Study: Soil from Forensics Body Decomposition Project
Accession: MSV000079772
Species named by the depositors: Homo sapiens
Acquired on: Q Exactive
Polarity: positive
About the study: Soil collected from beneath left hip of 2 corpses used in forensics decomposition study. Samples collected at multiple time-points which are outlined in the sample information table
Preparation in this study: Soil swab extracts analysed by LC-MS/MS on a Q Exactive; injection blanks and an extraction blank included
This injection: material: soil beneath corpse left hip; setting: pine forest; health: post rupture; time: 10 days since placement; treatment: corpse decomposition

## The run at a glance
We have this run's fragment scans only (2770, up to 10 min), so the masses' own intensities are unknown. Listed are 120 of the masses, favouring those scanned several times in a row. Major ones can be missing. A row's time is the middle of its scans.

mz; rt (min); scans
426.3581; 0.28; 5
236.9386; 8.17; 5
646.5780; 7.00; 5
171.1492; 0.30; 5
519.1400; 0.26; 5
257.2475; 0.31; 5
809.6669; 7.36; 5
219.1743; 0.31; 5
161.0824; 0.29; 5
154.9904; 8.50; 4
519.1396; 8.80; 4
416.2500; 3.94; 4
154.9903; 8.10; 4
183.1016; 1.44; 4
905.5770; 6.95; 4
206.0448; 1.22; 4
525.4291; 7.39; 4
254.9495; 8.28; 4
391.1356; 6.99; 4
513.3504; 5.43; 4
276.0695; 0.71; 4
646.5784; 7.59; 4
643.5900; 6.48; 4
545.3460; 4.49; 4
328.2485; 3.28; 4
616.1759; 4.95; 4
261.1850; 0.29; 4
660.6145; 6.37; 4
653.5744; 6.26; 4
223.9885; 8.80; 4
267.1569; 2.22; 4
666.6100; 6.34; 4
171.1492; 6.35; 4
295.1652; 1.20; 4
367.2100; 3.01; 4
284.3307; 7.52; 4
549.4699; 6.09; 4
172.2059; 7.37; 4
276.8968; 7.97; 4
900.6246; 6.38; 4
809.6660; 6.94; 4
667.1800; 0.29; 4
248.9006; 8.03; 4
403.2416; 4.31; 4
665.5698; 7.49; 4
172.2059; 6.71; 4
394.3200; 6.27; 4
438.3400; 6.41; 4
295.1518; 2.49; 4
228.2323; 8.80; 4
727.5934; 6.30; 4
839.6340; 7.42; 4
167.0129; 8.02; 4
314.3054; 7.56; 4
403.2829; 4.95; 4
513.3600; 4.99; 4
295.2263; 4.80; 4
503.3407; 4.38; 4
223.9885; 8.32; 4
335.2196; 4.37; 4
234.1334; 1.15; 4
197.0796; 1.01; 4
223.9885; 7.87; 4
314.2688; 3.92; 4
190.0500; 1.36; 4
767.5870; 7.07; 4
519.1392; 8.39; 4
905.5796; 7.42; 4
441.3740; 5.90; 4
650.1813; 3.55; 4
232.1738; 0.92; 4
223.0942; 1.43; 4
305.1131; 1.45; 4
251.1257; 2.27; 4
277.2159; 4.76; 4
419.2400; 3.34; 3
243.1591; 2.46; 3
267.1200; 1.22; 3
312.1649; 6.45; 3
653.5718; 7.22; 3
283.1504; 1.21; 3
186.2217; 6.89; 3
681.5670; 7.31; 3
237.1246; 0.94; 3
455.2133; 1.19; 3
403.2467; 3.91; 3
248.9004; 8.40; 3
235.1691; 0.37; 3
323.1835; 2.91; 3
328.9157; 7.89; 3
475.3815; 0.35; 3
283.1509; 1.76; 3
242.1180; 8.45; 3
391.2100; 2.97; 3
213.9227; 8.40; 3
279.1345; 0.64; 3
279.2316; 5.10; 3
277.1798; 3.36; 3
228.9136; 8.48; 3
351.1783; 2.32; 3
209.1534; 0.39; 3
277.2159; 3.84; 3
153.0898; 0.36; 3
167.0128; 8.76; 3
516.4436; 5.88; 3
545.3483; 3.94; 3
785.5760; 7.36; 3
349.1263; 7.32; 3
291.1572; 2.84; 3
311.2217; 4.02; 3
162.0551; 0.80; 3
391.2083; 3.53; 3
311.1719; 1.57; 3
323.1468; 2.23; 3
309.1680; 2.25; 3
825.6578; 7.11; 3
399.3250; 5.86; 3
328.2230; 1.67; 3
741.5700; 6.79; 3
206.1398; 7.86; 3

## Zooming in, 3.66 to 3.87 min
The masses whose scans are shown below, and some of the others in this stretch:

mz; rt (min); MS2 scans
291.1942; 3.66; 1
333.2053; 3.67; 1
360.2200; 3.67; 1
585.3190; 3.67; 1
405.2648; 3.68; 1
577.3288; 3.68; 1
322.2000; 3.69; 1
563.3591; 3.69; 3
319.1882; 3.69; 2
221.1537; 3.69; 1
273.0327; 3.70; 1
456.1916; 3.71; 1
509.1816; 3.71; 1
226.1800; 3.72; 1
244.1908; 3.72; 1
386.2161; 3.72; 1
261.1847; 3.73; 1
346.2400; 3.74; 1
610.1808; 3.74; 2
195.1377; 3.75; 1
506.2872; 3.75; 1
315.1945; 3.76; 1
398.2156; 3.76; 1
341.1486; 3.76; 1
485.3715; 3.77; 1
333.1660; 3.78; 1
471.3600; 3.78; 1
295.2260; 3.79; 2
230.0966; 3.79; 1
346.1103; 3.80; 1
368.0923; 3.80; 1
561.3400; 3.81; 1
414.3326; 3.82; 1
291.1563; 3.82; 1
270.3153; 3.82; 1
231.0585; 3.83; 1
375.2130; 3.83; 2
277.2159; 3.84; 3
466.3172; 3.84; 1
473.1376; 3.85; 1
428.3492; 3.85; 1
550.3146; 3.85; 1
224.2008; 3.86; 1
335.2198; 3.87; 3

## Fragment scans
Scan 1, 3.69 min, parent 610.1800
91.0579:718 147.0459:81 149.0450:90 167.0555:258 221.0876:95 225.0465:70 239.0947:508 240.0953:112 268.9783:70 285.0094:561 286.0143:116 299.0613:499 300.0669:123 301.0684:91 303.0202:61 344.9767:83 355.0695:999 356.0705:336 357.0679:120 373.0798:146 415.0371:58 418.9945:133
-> Likely siloxane background ion. Estimated probability 0.95.

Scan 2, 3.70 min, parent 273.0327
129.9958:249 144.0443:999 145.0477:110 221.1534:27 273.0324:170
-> Likely Indolokine A5, O=C(O)c1csc(C(=O)c2c[nH]c3ccccc23)n1 (C13H8N2O3S, [M+H]+). Estimated probability 0.73. Likely class: Indoles and derivatives.
Chance of each structure for C13H8N2O3S [M+H]+:
- Indolokine A5, O=C(O)c1csc(C(=O)c2c[nH]c3ccccc23)n1 (73%)
- 1H-indole-3-carbonyl 1,3-thiazole-4-carboxylate, O=C(OC(=O)c1c[nH]c2ccccc12)c1cscn1 (3%)
- other (24%)
Peak assignments:
- 129.9958 C4H4NO2S+ from *c1nc(C(=O)O)cs1
- 144.0443 C9H6NO+ from *C(=O)c1c[nH]c2ccccc12
- 273.0324 C13H9N2O3S+ (precursor)

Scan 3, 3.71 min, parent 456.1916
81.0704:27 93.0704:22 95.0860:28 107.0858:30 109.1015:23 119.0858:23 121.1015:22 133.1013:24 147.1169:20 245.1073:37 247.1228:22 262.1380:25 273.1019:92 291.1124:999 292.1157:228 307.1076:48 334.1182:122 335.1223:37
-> Likely formula C27H25N3O4 ([M+H]+, ion C27H26N3O4+). Estimated probability 0.76.
Peak assignments:
- 273.1019 C18H13N2O+ (loss of C9H13NO3)
- 291.1124 C18H15N2O2+ (loss of C9H11NO2)
- 307.1076 C18H15N2O3+ (loss of C9H11NO)
- 334.1182 C19H16N3O3+ (loss of C8H10O)

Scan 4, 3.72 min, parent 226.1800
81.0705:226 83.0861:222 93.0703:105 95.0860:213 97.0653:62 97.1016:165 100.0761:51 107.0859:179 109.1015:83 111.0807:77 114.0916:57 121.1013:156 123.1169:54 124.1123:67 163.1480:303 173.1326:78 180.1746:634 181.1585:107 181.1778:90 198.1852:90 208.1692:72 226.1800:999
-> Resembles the [M+H-H2O]+ spectrum of Brassylic acid (O=C(O)CCCCCCCCCCCC(=O)O, m/z 227.1642); the precursor differs by +HN -O. (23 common, 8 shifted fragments) That gives C13H24NO2+. Probably O replaced by NH (such as acid to amide); the site is not known. The scaffold is a hypothesis.
Peak assignments:
- 81.0705 C6H9+ (loss of C7H15NO2)
- 83.0861 C6H11+ (loss of C7H13NO2)
- 93.0703 C7H9+ (loss of C6H15NO2)
- 95.0860 C7H11+ (loss of C6H13NO2)
- 97.0653 C6H9O+ (loss of C7H15NO)
- 97.1016 C7H13+ (loss of C6H11NO2)
- 100.0761 C5H10NO+ (loss of C8H14O)
- 107.0859 C8H11+ (loss of C5H13NO2)
- 109.1015 C8H13+ (loss of C5H11NO2)
- 111.0807 C7H11O+ (loss of C6H13NO)
- 114.0916 C6H12NO+ (loss of C7H12O)
- 123.1169 C9H15+ (loss of C4H9NO2)
- 124.1123 C8H14N+ (loss of C5H10O2)
- 163.1480 C12H19+ (loss of CH5NO2)
- 173.1326 C13H17+ (loss of 2 H2O + NH3)
- 180.1746 C12H22N+ (loss of CH2O2)
- 181.1585 C12H21O+ (loss of CH3NO)
- 208.1692 C13H22NO+ (loss of H2O)
- 226.1800 C13H24NO2+ (precursor)

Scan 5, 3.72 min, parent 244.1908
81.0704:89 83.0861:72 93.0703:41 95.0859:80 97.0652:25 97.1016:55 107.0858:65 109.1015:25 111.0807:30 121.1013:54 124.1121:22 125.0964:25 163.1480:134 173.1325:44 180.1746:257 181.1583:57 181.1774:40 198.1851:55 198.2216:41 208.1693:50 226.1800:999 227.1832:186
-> Likely formula C13H25NO3 ([M+H]+, ion C13H26NO3+). Estimated probability 0.96.
Chance of each structure for C13H25NO3 [M+H]+:
- 13-amino-13-oxotridecanoic acid, NC(=O)CCCCCCCCCCCC(=O)O (in silico) (21%)
- other (79%)
Peak assignments:
- 81.0704 C6H9+ (loss of C7H17NO3)
- 83.0861 C6H11+ (loss of C7H15NO3)
- 93.0703 C7H9+
- 95.0859 C7H11+ (loss of C6H15NO3)
- 97.1016 C7H13+ (loss of C6H13NO3)
- 107.0858 C8H11+
- 163.1480 C12H19+
- 173.1325 C13H17+
- 180.1746 C12H22N+ (loss of CH2O2 + H2O)
- 181.1583 C12H21O+ (loss of CH5NO2)
- 198.1851 C12H24NO+ (loss of CH2O2)
- 208.1693 C13H22NO+ (loss of 2 H2O)
- 226.1800 C13H24NO2+ (loss of H2O)

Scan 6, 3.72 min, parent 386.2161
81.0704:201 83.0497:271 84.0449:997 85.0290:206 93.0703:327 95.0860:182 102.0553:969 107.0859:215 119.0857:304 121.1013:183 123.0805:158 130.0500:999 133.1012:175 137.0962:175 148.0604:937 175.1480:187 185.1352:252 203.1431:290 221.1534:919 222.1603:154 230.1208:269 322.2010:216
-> Losses from the precursor: CH2O2 + H2O to 322.2010. Candidate ion formulas, none certain: C19H32NO7+ 0.61. If C19H32NO7+: fragment formulas: 322.2010 C18H28NO4+, 221.1534 C14H21O2+, 203.1431 C14H19O+, 175.1480 C13H19+, 137.0962 C9H13O+, 123.0805 C8H11O+, 119.0857 C9H11+, 107.0859 C8H11+, 95.0860 C7H11+, 93.0703 C7H9+, 85.0290 C4H5O2+, 83.0497 C5H7O+, 81.0704 C6H9+. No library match. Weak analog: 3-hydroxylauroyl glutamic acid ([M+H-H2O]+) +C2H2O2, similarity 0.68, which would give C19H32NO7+.

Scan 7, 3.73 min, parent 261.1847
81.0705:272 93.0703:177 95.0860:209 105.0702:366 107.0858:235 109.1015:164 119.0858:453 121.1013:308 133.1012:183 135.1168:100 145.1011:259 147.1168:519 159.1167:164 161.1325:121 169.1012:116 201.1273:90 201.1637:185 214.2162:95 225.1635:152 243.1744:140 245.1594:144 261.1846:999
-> Ion formula C17H25O2+; adduct and structure open. Estimated probability 1.00.
Peak assignments:
- 81.0705 C6H9+ (loss of C11H16O2)
- 93.0703 C7H9+ (loss of C10H16O2)
- 95.0860 C7H11+ (loss of C10H14O2)
- 105.0702 C8H9+ (loss of C9H16O2)
- 107.0858 C8H11+ (loss of C9H14O2)
- 109.1015 C8H13+ (loss of C9H12O2)
- 119.0858 C9H11+ (loss of C8H14O2)
- 161.1325 C12H17+ (loss of C5H8O2)
- 201.1273 C14H17O+ (loss of C3H8O)
- 201.1637 C15H21+ (loss of C2H4O2)
- 225.1635 C17H21+ (loss of 2 H2O)
- 243.1744 C17H23O+ (loss of H2O)
- 261.1846 C17H25O2+ (precursor)

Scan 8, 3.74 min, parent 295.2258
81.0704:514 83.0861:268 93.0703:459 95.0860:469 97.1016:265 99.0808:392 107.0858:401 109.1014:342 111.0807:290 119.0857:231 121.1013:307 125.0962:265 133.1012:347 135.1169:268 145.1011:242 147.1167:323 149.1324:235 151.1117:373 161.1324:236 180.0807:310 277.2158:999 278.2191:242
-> Ion formula C18H31O3+; adduct and structure open. Estimated probability 1.00.
Peak assignments:
- 81.0704 C6H9+
- 83.0861 C6H11+
- 93.0703 C7H9+
- 95.0860 C7H11+
- 97.1016 C7H13+ (loss of C11H18O3)
- 99.0808 C6H11O+ (loss of C12H20O2)
- 107.0858 C8H11+ (loss of C10H20O3)
- 109.1014 C8H13+ (loss of C10H18O3)
- 111.0807 C7H11O+ (loss of C11H20O2)
- 119.0857 C9H11+ (loss of C9H20O3)
- 125.0962 C8H13O+ (loss of C10H18O2)
- 149.1324 C11H17+ (loss of C7H14O3)
- 151.1117 C10H15O+ (loss of C8H16O2)
- 161.1324 C12H17+ (loss of C6H14O3)
- 277.2158 C18H29O2+ (loss of H2O)

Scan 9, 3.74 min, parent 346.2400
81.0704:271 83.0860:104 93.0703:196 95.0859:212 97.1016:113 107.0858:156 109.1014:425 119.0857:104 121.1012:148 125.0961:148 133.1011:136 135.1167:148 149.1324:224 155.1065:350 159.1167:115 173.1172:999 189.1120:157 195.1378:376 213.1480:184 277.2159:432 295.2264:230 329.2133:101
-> Losses from the precursor: NH3 to 329.2133. Candidate ion formulas, none certain: C18H36NO3S+ 0.86. The first would be C18H35NO3S as [M+H]+. If C18H36NO3S+: assigned ions: 329.2133 C18H33O3S+, 295.2264 C18H31O3+, 277.2159 C18H29O2+, 213.1480 C12H21O3+, 195.1378 C12H19O2+, 173.1172 C9H17O3+, 155.1065 C9H15O2+, 149.1324 C11H17+, 125.0961 C8H13O+, 119.0857 C9H11+, 109.1014 C8H13+, 107.0858 C8H11+, 97.1016 C7H13+, 95.0859 C7H11+, 93.0703 C7H9+, 83.0860 C6H11+, 81.0704 C6H9+. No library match.

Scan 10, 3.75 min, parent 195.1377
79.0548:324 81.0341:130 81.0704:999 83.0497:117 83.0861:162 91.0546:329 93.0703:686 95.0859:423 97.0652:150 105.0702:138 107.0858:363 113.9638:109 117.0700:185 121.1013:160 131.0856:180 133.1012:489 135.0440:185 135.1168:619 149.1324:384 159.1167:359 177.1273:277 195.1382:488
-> Ion formula C12H19O2+; adduct and structure open. Estimated probability 1.00.
Peak assignments:
- 79.0548 C6H7+ (loss of C6H12O2)
- 81.0341 C5H5O+ (loss of C7H14O)
- 81.0704 C6H9+ (loss of C6H10O2)
- 83.0497 C5H7O+ (loss of C7H12O)
- 83.0861 C6H11+ (loss of C6H8O2)
- 91.0546 C7H7+ (loss of C5H12O2)
- 93.0703 C7H9+ (loss of C5H10O2)
- 95.0859 C7H11+ (loss of C5H8O2)
- 97.0652 C6H9O+ (loss of C6H10O)
- 105.0702 C8H9+ (loss of C4H10O2)
- 107.0858 C8H11+ (loss of C4H8O2)
- 117.0700 C9H9+
- 131.0856 C10H11+
- 149.1324 C11H17+ (loss of CH2O2)
- 177.1273 C12H17O+ (loss of H2O)
- 195.1382 C12H19O2+ (precursor)

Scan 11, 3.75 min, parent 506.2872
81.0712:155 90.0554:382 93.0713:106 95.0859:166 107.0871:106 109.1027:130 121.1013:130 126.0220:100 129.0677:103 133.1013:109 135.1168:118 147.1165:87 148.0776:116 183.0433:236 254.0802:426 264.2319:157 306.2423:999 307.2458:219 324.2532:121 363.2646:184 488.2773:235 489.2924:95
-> Losses from the precursor: H2O to 488.2773. Fragments with one fitting formula: 95.0859 C7H11+, 90.0554 C3H8NO2+. No formula scored well. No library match.

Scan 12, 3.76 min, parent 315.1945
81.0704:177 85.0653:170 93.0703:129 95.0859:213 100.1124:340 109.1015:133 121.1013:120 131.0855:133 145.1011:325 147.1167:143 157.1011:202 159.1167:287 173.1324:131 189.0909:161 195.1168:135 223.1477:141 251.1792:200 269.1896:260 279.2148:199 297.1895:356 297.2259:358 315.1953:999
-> Ion formula C20H27O3+; adduct and structure open. Estimated probability 0.99.
Peak assignments:
- 81.0704 C6H9+
- 85.0653 C5H9O+
- 93.0703 C7H9+
- 95.0859 C7H11+
- 109.1015 C8H13+
- 131.0855 C10H11+ (loss of C10H16O3)
- 157.1011 C12H13+ (loss of C8H14O3)
- 173.1324 C13H17+ (loss of C7H10O3)
- 189.0909 C12H13O2+ (loss of C8H14O)
- 195.1168 C15H15+ (loss of C5H12O3)
- 223.1477 C17H19+ (loss of C3H8O3)
- 251.1792 C19H23+ (loss of CH2O2 + H2O)
- 269.1896 C19H25O+ (loss of CH2O2)
- 315.1953 C20H27O3+ (precursor)

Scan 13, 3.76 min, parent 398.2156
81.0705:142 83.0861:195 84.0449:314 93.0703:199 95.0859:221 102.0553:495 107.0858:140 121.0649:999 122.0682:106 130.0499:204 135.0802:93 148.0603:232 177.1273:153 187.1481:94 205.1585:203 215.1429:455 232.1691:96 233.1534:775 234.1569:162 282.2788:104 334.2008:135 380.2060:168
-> Likely formula C20H31NO7 ([M+H]+, ion C20H32NO7+). Estimated probability 0.81.
Peak assignments:
- 81.0705 C6H9+
- 83.0861 C6H11+
- 84.0449 C4H6NO+
- 93.0703 C7H9+
- 95.0859 C7H11+
- 102.0553 C4H8NO2+
- 107.0858 C8H11+
- 121.0649 C8H9O+
- 130.0499 C5H8NO3+
- 135.0802 C9H11O+
- 148.0603 C5H10NO4+
- 177.1273 C12H17O+
- 187.1481 C14H19+
- 205.1585 C14H21O+ (loss of C6H11NO6)
- 215.1429 C15H19O+ (loss of C5H13NO6)
- 232.1691 C15H22NO+ (loss of C5H10O6)
- 233.1534 C15H21O2+ (loss of C5H11NO5)
- 334.2008 C19H28NO4+ (loss of CH2O2 + H2O)
- 380.2060 C20H30NO6+ (loss of H2O)

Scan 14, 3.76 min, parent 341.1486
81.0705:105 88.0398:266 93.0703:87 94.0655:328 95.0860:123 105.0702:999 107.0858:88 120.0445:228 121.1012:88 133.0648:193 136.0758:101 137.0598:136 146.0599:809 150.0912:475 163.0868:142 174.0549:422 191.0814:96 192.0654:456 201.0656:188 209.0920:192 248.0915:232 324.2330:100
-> Likely formula C19H20N2O4 ([M+H]+, ion C19H21N2O4+). Estimated probability 0.80.
Peak assignments:
- 81.0705 C6H9+
- 88.0398 C3H6NO2+
- 93.0703 C7H9+
- 94.0655 C6H8N+
- 95.0860 C7H11+
- 105.0702 C8H9+
- 107.0858 C8H11+
- 120.0445 C7H6NO+
- 133.0648 C9H9O+
- 136.0758 C8H10NO+
- 137.0598 C8H9O2+
- 146.0599 C9H8NO+ (loss of C10H13NO3)
- 150.0912 C9H12NO+ (loss of C10H9NO3)
- 163.0868 C9H11N2O+ (loss of C10H10O3)
- 174.0549 C10H8NO2+ (loss of C9H13NO2)
- 191.0814 C10H11N2O2+ (loss of C9H10O2)
- 192.0654 C10H10NO3+ (loss of C9H11NO)
- 201.0656 C11H9N2O2+ (loss of C8H12O2)
- 209.0920 C10H13N2O3+ (loss of C9H8O)
- 248.0915 C13H14NO4+ (loss of C6H7N)

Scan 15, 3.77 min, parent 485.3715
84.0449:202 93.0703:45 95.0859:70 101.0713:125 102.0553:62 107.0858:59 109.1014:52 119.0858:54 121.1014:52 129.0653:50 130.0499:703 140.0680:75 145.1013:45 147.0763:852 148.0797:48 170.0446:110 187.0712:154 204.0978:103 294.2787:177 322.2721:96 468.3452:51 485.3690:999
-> Fragments with one fitting formula: 147.0763 C5H11N2O3+, 130.0499 C5H8NO3+, 119.0858 C9H11+, 109.1014 C8H13+, 107.0858 C8H11+, 102.0553 C4H8NO2+, 101.0713 C4H9N2O+, 95.0859 C7H11+, 93.0703 C7H9+, 84.0449 C4H6NO+. No formula scored well. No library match.

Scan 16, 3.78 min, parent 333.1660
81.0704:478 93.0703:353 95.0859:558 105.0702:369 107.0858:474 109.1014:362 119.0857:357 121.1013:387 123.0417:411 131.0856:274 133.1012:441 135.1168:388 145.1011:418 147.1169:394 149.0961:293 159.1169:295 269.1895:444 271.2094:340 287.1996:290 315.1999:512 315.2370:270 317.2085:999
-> Fragments with one fitting formula: 131.0856 C10H11+, 119.0857 C9H11+, 109.1014 C8H13+, 107.0858 C8H11+, 105.0702 C8H9+, 95.0859 C7H11+, 93.0703 C7H9+, 81.0704 C6H9+. No formula scored well. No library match.

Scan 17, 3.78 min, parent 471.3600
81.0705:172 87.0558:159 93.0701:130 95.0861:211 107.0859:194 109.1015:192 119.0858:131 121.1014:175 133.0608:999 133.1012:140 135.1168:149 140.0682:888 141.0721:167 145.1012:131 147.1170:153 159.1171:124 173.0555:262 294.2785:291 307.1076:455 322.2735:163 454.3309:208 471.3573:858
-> Fragments with one fitting formula: 173.0555 C6H9N2O4+, 119.0858 C9H11+, 109.1015 C8H13+, 107.0859 C8H11+, 95.0861 C7H11+, 93.0701 C7H9+, 87.0558 C3H7N2O+, 81.0705 C6H9+. No formula scored well. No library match.

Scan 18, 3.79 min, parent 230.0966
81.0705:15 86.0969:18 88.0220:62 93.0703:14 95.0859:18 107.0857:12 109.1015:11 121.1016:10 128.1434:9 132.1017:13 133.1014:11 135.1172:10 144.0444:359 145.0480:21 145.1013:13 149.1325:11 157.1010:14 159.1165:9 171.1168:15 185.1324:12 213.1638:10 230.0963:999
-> Fragments with one fitting formula: 95.0859 C7H11+, 86.0969 C5H12N+. Candidate ion formulas, none certain: C14H13FNO+ 0.34. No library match.

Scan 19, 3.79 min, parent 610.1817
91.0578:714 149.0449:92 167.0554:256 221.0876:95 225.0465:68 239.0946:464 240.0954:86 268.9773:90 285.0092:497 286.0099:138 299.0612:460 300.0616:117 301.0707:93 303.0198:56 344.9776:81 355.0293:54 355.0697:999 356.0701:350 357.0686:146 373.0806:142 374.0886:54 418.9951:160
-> Likely siloxane background ion. Estimated probability 0.95.

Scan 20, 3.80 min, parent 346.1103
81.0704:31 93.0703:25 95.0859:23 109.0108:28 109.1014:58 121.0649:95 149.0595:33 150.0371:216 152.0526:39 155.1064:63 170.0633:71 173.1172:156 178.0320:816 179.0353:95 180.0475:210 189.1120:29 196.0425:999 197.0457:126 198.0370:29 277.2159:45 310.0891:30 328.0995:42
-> Tentatively COc1ccc(C2Sc3ccccc3N(CCO)C(=O)C2O)cc1 (C18H19NO4S, [M+H]+). Estimated probability 0.58. Likely class: Benzothiazepines.
Chance of each structure for C18H19NO4S [M+H]+:
- COc1ccc(C2Sc3ccccc3N(CCO)C(=O)C2O)cc1 (58%)
- other (42%)
Peak assignments:
- 109.1014 C8H13+
- 121.0649 C8H9O+
- 150.0371 C8H8NS+ (loss of C10H12O4)
- 155.1064 C9H15O2+ (loss of C9H5NO2S)
- 170.0633 C8H12NOS+ (loss of C10H8O3)
- 178.0320 C9H8NOS+ (loss of C9H12O3)
- 180.0475 C9H10NOS+ (loss of C9H10O3)
- 196.0425 C9H10NO2S+ (loss of C9H10O2)
- 328.0995 C18H18NO3S+ (loss of H2O)

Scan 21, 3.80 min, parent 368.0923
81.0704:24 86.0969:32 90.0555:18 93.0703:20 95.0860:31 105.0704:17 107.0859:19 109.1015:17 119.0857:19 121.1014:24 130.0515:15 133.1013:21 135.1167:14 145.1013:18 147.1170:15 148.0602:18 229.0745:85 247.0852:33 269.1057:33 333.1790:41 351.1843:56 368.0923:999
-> Appears at about the same time as scan 20, and the two masses fit one molecule, C18H19NO4S, as [M+H]+ there and [M+Na]+ here. That would make the ion C18H19NNaO4S+.
Peak assignments:
- 81.0704 C6H9+
- 86.0969 C5H12N+
- 90.0555 C3H8NO2+
- 93.0703 C7H9+
- 95.0860 C7H11+
- 105.0704 C8H9+
- 107.0859 C8H11+
- 109.1015 C8H13+
- 119.0857 C9H11+
- 148.0602 C5H10NO4+
- 247.0852 C13H13NO4+•
- 269.1057 C16H15NO3+•
- 368.0923 C18H19NNaO4S+ (precursor)

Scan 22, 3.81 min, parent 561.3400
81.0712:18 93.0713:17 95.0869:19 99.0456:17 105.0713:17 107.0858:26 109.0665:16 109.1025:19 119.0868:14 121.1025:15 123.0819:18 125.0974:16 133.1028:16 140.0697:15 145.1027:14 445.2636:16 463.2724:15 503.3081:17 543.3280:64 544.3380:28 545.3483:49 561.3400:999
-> Fragments with one fitting formula: 125.0974 C8H13O+, 119.0868 C9H11+, 109.1025 C8H13+, 107.0858 C8H11+. No formula scored well. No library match.

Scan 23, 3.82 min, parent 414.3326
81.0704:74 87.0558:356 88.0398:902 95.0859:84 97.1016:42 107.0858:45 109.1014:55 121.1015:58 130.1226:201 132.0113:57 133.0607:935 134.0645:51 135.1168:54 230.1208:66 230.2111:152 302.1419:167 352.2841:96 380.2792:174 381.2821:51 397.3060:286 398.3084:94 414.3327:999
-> Probably FA 18:1 amide of asparagine, C22H40N2O4, as [M+NH4]+. Estimated probability 0.74.
Peak assignments:
- 81.0704 C6H9+
- 87.0558 C3H7N2O+
- 88.0398 C3H6NO2+
- 95.0859 C7H11+
- 97.1016 C7H13+
- 107.0858 C8H11+
- 109.1014 C8H13+
- 130.1226 C7H16NO+
- 133.0607 C4H9N2O3+
- 230.2111 C13H28NO2+ (loss of C9H16N2O2)
- 352.2841 C21H38NO3+ (loss of CH6N2O)
- 397.3060 C22H41N2O4+ (loss of NH3)
- 414.3327 C22H44N3O4+ (precursor)

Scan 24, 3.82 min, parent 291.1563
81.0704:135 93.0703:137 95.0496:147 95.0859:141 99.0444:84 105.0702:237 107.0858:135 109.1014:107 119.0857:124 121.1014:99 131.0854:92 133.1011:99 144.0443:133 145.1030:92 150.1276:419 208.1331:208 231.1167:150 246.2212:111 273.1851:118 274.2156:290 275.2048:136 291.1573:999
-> Fragments with one fitting formula: 150.1276 C10H16N+, 119.0857 C9H11+, 109.1014 C8H13+, 107.0858 C8H11+, 105.0702 C8H9+, 95.0859 C7H11+, 93.0703 C7H9+, 81.0704 C6H9+. No formula scored well. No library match.

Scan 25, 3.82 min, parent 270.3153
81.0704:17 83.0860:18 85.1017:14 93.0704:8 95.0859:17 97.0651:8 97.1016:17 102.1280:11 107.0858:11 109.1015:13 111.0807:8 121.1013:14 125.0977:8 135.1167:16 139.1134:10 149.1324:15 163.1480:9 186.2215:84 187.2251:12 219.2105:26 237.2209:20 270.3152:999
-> Ion formula C18H40N+; adduct and structure open.

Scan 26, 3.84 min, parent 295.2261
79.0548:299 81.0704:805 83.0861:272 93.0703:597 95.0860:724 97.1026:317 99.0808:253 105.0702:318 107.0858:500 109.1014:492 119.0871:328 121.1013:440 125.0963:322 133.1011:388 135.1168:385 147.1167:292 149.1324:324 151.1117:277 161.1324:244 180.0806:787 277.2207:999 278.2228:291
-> Ion formula C18H31O3+; adduct and structure open. Possibly formed in the source. Estimated probability 1.00.
Peak assignments:
- 79.0548 C6H7+
- 81.0704 C6H9+
- 83.0861 C6H11+
- 93.0703 C7H9+
- 95.0860 C7H11+
- 99.0808 C6H11O+ (loss of C12H20O2)
- 105.0702 C8H9+ (loss of C10H22O3)
- 107.0858 C8H11+ (loss of C10H20O3)
- 109.1014 C8H13+ (loss of C10H18O3)
- 125.0963 C8H13O+ (loss of C10H18O2)
- 149.1324 C11H17+ (loss of C7H14O3)
- 151.1117 C10H15O+ (loss of C8H16O2)
- 161.1324 C12H17+ (loss of C6H14O3)

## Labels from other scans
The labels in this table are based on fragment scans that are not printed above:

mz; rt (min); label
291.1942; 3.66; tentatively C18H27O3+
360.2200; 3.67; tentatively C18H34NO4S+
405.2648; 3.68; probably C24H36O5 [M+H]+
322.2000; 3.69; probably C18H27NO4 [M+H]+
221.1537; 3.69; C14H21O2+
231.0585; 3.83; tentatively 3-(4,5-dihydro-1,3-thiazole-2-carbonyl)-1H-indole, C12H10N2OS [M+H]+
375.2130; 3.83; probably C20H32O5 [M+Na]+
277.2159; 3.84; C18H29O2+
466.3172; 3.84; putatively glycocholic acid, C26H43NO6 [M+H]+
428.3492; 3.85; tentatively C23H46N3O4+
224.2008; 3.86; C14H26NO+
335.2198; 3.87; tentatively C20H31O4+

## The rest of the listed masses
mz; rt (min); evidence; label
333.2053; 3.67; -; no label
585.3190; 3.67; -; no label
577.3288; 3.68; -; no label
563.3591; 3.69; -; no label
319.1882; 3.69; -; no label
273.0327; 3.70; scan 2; likely Indolokine A5, C13H8N2O3S [M+H]+
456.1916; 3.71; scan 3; probably C27H25N3O4 [M+H]+
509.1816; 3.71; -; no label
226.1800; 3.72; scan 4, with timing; probably [M+H-H2O]+ of the molecule that gives 244.1908 (C13H25NO3)
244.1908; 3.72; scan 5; probably C13H25NO3 [M+H]+
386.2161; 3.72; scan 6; no label
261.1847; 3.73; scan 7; C17H25O2+
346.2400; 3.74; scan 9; no label
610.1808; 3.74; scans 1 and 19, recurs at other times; probably a siloxane background ion (perhaps background, or a peak's tail)
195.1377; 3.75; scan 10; C12H19O2+
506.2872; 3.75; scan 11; no label
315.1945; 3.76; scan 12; C20H27O3+
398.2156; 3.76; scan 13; probably C20H31NO7 [M+H]+
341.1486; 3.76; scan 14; probably C19H20N2O4 [M+H]+
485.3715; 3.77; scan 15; no label
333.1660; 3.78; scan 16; no label
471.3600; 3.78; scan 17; no label
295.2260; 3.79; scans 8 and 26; C18H31O3+
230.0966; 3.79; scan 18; no label
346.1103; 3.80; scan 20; tentatively COc1ccc(C2Sc3ccccc3N(CCO)C(=O)C2O)cc1, C18H19NO4S [M+H]+
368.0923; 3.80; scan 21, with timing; probably [M+Na]+ of the molecule that gives 346.1103 (tentatively COc1ccc(C2Sc3ccccc3N(CCO)C(=O)C2O)cc1)
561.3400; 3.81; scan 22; no label
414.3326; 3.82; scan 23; likely FA 18:1 amide of asparagine, C22H40N2O4 [M+NH4]+
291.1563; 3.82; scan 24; no label
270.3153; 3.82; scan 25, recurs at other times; probably C18H40N+ (perhaps background, or a peak's tail)
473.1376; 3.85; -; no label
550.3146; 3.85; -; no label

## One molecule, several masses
- At 3.72 min, 2 masses probably come from one molecule, C13H25NO3: 244.1908 [M+H]+ and 226.1800 [M+H-H2O]+.
- At 3.80 min, 2 masses probably come from one molecule, tentatively COc1ccc(C2Sc3ccccc3N(CCO)C(=O)C2O)cc1 (C18H19NO4S): 346.1103 [M+H]+ and 368.0923 [M+Na]+.